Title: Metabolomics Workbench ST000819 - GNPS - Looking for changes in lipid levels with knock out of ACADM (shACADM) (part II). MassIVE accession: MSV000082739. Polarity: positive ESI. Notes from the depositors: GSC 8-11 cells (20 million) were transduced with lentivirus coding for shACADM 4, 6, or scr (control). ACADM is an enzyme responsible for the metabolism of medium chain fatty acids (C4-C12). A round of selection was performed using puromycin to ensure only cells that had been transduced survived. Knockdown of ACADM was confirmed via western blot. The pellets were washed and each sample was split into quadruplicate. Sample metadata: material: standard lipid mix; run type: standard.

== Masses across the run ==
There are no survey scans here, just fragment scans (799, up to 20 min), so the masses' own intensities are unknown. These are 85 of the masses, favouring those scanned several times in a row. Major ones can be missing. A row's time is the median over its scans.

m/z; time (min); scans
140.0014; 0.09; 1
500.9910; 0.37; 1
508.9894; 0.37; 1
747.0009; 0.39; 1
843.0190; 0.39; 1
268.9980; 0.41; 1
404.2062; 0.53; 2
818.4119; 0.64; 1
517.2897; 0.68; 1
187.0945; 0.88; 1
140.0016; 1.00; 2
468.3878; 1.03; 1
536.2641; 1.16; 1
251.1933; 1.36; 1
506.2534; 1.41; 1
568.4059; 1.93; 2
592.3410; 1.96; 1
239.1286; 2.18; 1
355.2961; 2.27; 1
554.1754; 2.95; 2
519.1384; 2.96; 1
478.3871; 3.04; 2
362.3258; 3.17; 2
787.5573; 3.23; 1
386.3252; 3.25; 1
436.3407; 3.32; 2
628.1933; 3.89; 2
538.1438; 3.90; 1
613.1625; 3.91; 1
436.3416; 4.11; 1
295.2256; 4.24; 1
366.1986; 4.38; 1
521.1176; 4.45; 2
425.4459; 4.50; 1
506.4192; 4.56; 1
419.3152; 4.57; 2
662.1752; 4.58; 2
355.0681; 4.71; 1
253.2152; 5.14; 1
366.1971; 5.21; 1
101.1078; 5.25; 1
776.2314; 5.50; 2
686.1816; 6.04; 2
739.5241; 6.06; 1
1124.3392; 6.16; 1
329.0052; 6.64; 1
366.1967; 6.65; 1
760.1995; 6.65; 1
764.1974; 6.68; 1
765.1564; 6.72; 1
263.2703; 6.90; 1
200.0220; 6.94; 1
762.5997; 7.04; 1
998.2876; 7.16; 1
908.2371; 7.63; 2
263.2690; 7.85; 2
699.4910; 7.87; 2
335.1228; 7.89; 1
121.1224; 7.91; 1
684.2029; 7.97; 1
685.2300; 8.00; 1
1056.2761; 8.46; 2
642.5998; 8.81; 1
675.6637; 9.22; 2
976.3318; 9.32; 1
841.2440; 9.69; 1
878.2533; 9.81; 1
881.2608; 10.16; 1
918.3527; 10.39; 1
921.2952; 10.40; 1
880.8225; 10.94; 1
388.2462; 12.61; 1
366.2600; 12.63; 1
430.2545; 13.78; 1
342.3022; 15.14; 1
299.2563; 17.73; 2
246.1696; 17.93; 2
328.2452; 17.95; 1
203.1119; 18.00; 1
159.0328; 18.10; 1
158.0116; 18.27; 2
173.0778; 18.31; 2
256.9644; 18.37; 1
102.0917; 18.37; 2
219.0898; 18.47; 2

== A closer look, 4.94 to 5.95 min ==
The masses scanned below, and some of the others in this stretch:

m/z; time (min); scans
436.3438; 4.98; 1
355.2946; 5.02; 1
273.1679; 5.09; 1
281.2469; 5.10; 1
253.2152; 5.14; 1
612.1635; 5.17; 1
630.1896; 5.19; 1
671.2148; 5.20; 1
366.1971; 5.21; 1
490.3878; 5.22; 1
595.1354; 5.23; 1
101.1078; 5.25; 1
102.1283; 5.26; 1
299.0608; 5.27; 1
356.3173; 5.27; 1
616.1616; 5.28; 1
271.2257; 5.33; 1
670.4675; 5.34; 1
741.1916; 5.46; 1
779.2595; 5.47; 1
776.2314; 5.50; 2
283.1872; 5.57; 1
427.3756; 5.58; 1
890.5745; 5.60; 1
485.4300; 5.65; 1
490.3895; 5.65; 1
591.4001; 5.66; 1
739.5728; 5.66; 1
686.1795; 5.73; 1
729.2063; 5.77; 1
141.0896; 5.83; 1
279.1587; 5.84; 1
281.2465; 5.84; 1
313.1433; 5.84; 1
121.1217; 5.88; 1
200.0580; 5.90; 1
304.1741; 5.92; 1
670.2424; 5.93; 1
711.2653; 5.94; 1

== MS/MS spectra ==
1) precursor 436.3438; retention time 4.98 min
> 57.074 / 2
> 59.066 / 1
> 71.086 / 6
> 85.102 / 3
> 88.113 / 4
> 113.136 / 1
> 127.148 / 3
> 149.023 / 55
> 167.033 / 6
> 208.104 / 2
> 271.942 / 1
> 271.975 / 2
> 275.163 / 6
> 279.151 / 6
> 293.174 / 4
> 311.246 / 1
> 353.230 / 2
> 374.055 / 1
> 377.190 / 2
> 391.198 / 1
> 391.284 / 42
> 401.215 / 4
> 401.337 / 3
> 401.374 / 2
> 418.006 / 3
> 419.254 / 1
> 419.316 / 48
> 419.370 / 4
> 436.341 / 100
[M+NH4]+ of C26H42O4; probably Diisononyl phthalate, CC(C)CCCCCCOC(=O)c1ccccc1C(=O)OCCCCCCC(C)C or a near isomer. (p = 0.80).
Structure candidates for C26H42O4 [M+NH4]+, most likely first:
  Diisononyl phthalate, CC(C)CCCCCCOC(=O)c1ccccc1C(=O)OCCCCCCC(C)C (0.38)
  Bis(3,5,5-trimethylhexyl) phthalate, CC(CCOC(=O)c1ccccc1C(=O)OCCC(C)CC(C)(C)C)CC(C)(C)C (0.06)
  Dinonyl phthalate, CCCCCCCCCOC(=O)c1ccccc1C(=O)OCCCCCCCCC (0.03)
  not listed (0.53)
Peak formulas, by exact mass:
  m/z 71.086 C5H11+
  m/z 85.102 C6H13+
  m/z 127.148 C9H19+
  m/z 149.023 C8H5O3+
  m/z 167.033 C8H7O4+
  m/z 293.174 C17H25O4+ (loss of C9H21N)
  m/z 391.284 C24H39O4+ (loss of C2H7N)
  m/z 419.316 C26H43O4+ (loss of NH3)
  m/z 436.341 precursor

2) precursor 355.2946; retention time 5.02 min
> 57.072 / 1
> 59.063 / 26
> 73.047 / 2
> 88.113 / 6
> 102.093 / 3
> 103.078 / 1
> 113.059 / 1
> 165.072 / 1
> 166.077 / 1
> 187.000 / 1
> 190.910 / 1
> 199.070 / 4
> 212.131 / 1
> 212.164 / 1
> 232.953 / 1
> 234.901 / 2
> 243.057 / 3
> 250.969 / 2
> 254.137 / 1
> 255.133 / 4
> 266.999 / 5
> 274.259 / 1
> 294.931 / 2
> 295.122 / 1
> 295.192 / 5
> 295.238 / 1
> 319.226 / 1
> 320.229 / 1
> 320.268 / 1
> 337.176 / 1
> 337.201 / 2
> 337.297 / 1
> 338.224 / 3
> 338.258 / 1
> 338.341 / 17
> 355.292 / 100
Tentative composition C20H39N2O3+. This ion alone may not settle the call.

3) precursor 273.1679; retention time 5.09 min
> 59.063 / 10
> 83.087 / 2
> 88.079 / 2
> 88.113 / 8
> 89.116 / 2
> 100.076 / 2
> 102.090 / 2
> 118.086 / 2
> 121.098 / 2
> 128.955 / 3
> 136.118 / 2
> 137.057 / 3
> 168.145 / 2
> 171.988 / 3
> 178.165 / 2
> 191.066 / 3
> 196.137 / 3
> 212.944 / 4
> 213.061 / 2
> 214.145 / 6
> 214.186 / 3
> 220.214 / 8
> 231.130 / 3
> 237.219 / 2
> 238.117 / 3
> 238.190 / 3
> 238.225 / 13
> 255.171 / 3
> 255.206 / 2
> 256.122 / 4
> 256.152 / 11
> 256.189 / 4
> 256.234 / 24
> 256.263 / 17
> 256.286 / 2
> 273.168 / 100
Unknown.

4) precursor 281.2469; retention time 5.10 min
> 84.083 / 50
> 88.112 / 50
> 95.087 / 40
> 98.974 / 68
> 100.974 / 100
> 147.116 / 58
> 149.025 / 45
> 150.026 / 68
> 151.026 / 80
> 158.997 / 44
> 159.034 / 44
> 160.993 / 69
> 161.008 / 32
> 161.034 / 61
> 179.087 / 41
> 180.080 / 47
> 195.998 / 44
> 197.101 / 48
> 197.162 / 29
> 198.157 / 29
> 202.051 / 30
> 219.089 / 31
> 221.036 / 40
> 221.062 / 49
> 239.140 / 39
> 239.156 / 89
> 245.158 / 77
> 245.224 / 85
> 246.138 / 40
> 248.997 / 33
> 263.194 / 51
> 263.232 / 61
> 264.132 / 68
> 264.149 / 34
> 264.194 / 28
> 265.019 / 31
Fragments with one fitting formula: 95.087 C7H11+, 88.112 C5H14N+.

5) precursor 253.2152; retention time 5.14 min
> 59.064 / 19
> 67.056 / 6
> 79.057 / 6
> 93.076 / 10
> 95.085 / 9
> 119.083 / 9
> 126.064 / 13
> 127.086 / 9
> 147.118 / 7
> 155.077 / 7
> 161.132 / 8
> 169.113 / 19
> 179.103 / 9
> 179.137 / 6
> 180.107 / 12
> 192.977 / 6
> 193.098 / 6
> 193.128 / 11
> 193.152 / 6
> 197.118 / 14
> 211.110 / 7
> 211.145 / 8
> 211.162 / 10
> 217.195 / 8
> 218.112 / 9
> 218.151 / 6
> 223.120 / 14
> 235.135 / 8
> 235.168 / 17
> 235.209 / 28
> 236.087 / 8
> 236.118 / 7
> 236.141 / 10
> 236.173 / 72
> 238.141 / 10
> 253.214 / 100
Tentative composition C16H29O2+.

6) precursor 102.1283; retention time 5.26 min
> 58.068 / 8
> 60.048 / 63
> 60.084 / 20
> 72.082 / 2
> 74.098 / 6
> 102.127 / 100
Tentative composition C6H16N+.

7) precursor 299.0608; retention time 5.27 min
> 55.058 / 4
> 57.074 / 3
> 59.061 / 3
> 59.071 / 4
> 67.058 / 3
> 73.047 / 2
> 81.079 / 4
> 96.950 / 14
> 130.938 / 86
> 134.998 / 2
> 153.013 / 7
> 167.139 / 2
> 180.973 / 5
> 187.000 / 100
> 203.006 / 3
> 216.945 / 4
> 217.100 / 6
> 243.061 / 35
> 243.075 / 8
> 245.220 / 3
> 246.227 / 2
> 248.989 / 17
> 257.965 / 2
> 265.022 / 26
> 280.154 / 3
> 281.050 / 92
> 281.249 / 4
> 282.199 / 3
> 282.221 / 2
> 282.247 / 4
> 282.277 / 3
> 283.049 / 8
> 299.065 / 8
Reads as siloxane background ion. (p = 0.95)

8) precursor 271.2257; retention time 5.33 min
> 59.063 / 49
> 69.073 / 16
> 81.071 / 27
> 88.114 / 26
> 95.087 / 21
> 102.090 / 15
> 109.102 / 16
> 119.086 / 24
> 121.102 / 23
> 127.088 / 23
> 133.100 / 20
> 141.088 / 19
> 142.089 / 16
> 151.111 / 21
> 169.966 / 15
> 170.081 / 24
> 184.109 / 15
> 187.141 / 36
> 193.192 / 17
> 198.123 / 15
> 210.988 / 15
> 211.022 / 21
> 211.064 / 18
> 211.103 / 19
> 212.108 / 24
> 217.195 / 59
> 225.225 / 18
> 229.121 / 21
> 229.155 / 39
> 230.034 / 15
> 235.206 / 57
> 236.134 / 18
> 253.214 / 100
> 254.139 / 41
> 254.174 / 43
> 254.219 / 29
Neutral losses: H2O to 253.214, 2 H2O to 235.206, 3 H2O to 217.195. Fragments with one fitting formula: 109.102 C8H13+.

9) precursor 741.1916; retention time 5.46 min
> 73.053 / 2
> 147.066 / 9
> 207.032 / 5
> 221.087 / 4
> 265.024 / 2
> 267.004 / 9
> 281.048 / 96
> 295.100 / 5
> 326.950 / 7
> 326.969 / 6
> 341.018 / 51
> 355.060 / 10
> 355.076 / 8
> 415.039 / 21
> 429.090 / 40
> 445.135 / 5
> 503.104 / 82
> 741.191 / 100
Reads as siloxane background ion. (p = 0.95)

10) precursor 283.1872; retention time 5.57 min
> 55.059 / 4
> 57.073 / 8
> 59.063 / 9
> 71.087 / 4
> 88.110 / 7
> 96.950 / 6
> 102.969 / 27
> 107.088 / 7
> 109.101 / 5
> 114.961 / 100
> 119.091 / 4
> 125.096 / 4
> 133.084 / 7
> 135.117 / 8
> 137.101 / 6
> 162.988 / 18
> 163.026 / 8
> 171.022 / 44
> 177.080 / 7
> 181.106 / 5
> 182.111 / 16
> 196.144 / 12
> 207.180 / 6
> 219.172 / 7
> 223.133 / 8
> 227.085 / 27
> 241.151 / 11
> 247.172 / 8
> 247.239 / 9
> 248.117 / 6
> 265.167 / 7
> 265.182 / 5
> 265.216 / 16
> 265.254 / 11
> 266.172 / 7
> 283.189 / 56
No confident match or formula.

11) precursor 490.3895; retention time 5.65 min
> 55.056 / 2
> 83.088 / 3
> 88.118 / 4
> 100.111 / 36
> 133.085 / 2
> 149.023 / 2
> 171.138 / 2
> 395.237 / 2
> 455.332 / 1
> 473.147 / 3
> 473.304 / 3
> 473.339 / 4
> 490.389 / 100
Fragments with one fitting formula: 100.111 C6H14N+. Formula candidates: C30H52NO4+ 0.38; C27H56NO4S+ 0.09.

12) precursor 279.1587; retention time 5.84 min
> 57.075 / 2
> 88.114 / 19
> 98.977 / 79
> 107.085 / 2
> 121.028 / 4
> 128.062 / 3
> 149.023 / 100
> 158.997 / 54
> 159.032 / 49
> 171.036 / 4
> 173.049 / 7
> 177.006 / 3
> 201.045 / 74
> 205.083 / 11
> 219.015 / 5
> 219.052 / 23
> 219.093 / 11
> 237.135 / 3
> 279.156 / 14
Likely calcium adduct ion: CaC10H27N2O4+. (p = 0.73)

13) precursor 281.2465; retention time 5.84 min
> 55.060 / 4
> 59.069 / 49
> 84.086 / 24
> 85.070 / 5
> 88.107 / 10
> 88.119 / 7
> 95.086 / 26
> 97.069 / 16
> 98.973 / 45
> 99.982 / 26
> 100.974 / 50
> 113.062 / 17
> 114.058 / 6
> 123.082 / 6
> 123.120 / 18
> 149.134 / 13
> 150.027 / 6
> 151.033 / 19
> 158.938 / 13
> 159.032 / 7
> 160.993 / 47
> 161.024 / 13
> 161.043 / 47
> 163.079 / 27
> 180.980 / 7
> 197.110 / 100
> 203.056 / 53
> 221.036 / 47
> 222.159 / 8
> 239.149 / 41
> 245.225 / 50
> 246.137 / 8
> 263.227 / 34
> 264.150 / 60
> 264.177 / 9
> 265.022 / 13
Neutral losses: 2 H2O to 245.225. Fragments with one fitting formula: 95.086 C7H11+.

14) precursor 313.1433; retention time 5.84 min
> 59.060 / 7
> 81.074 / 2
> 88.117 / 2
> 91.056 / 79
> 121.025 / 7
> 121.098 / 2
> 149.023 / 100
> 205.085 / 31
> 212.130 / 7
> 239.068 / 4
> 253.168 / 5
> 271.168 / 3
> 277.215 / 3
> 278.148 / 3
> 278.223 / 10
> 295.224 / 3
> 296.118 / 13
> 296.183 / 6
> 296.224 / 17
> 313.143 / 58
Neutral losses: NH3 to 296.118. Fragments with one fitting formula: 59.060 C2H7N2+.

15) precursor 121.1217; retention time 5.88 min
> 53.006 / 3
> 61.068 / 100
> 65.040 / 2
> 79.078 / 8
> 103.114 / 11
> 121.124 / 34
Tentative composition C6H17O2+. Some main peaks are unassigned, so the spectrum may be mixed.

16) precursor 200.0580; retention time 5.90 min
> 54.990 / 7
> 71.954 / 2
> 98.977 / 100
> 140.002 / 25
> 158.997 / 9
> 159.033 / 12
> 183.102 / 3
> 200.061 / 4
Likely calcium adduct ion: CaC7H14NO3+. (p = 0.58)

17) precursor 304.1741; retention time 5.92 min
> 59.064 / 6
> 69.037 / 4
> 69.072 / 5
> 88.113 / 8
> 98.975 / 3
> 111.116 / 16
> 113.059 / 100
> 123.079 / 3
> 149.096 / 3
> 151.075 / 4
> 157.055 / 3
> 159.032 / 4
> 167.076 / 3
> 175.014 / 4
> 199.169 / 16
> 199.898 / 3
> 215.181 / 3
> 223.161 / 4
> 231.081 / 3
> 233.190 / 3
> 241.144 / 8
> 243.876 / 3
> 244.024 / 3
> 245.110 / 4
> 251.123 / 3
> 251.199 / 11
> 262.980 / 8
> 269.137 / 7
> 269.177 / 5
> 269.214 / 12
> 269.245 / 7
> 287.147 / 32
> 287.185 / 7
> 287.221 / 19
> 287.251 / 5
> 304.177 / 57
Tentatively C=C(C)C(=O)OCCOCCOCCOC(=O)C(=C)C or a related isomer (C14H22O6, [M+NH4]+). (p = 0.50).
Structure candidates for C14H22O6 [M+NH4]+, most likely first:
  C=C(C)C(=O)OCCOCCOCCOC(=O)C(=C)C (0.36)
  not listed (0.64)
Peak formulas, by exact mass:
  m/z 111.116 C8H15+ (loss of C6H11NO6)
  m/z 113.059 C6H9O2+ (loss of C8H17NO4)
  m/z 199.169 C12H23O2+ (loss of C2H3NO4)
  m/z 241.144 C13H21O4+ (loss of CH5NO2)
  m/z 269.137 C14H21O5+ (loss of H2O + NH3)
  m/z 287.147 C14H23O6+ (loss of NH3)
  m/z 304.177 precursor

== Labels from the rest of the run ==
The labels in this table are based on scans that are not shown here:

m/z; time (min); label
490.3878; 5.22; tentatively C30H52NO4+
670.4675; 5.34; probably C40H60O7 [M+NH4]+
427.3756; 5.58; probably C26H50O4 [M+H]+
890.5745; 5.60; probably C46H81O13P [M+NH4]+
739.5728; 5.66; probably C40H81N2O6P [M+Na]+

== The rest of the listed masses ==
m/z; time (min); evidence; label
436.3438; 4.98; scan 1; likely Diisononyl phthalate or an isomer, C26H42O4 [M+NH4]+, usually a lab contaminant
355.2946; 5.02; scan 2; tentatively C20H39N2O3+
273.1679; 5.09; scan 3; unlabelled
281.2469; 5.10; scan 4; unlabelled
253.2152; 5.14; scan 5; tentatively C16H29O2+
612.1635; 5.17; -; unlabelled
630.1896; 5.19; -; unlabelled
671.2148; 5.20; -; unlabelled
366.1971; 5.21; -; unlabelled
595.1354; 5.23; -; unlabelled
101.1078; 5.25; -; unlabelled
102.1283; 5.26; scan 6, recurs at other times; tentatively C6H16N+ (perhaps background, or a peak's tail)
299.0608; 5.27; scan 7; probably a siloxane background ion
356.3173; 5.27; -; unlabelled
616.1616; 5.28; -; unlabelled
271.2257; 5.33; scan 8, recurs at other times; unlabelled (perhaps background, or a peak's tail)
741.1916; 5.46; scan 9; probably a siloxane background ion
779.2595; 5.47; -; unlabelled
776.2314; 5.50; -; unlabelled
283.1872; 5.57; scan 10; unlabelled
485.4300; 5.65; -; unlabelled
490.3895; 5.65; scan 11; unlabelled
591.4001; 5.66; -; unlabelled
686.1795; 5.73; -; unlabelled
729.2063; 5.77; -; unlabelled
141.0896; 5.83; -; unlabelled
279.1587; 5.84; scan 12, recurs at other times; probably a calcium adduct ion (perhaps background, or a peak's tail)
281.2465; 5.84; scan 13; unlabelled
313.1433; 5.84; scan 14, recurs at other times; unlabelled (perhaps background, or a peak's tail)
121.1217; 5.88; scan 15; tentatively C6H17O2+ (the spectrum may be mixed)
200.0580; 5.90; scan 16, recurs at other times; probably a calcium adduct ion (perhaps background, or a peak's tail)
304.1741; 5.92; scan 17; tentatively C=C(C)C(=O)OCCOCCOCCOC(=O)C(=C)C or an isomer, C14H22O6 [M+NH4]+, usually a lab contaminant
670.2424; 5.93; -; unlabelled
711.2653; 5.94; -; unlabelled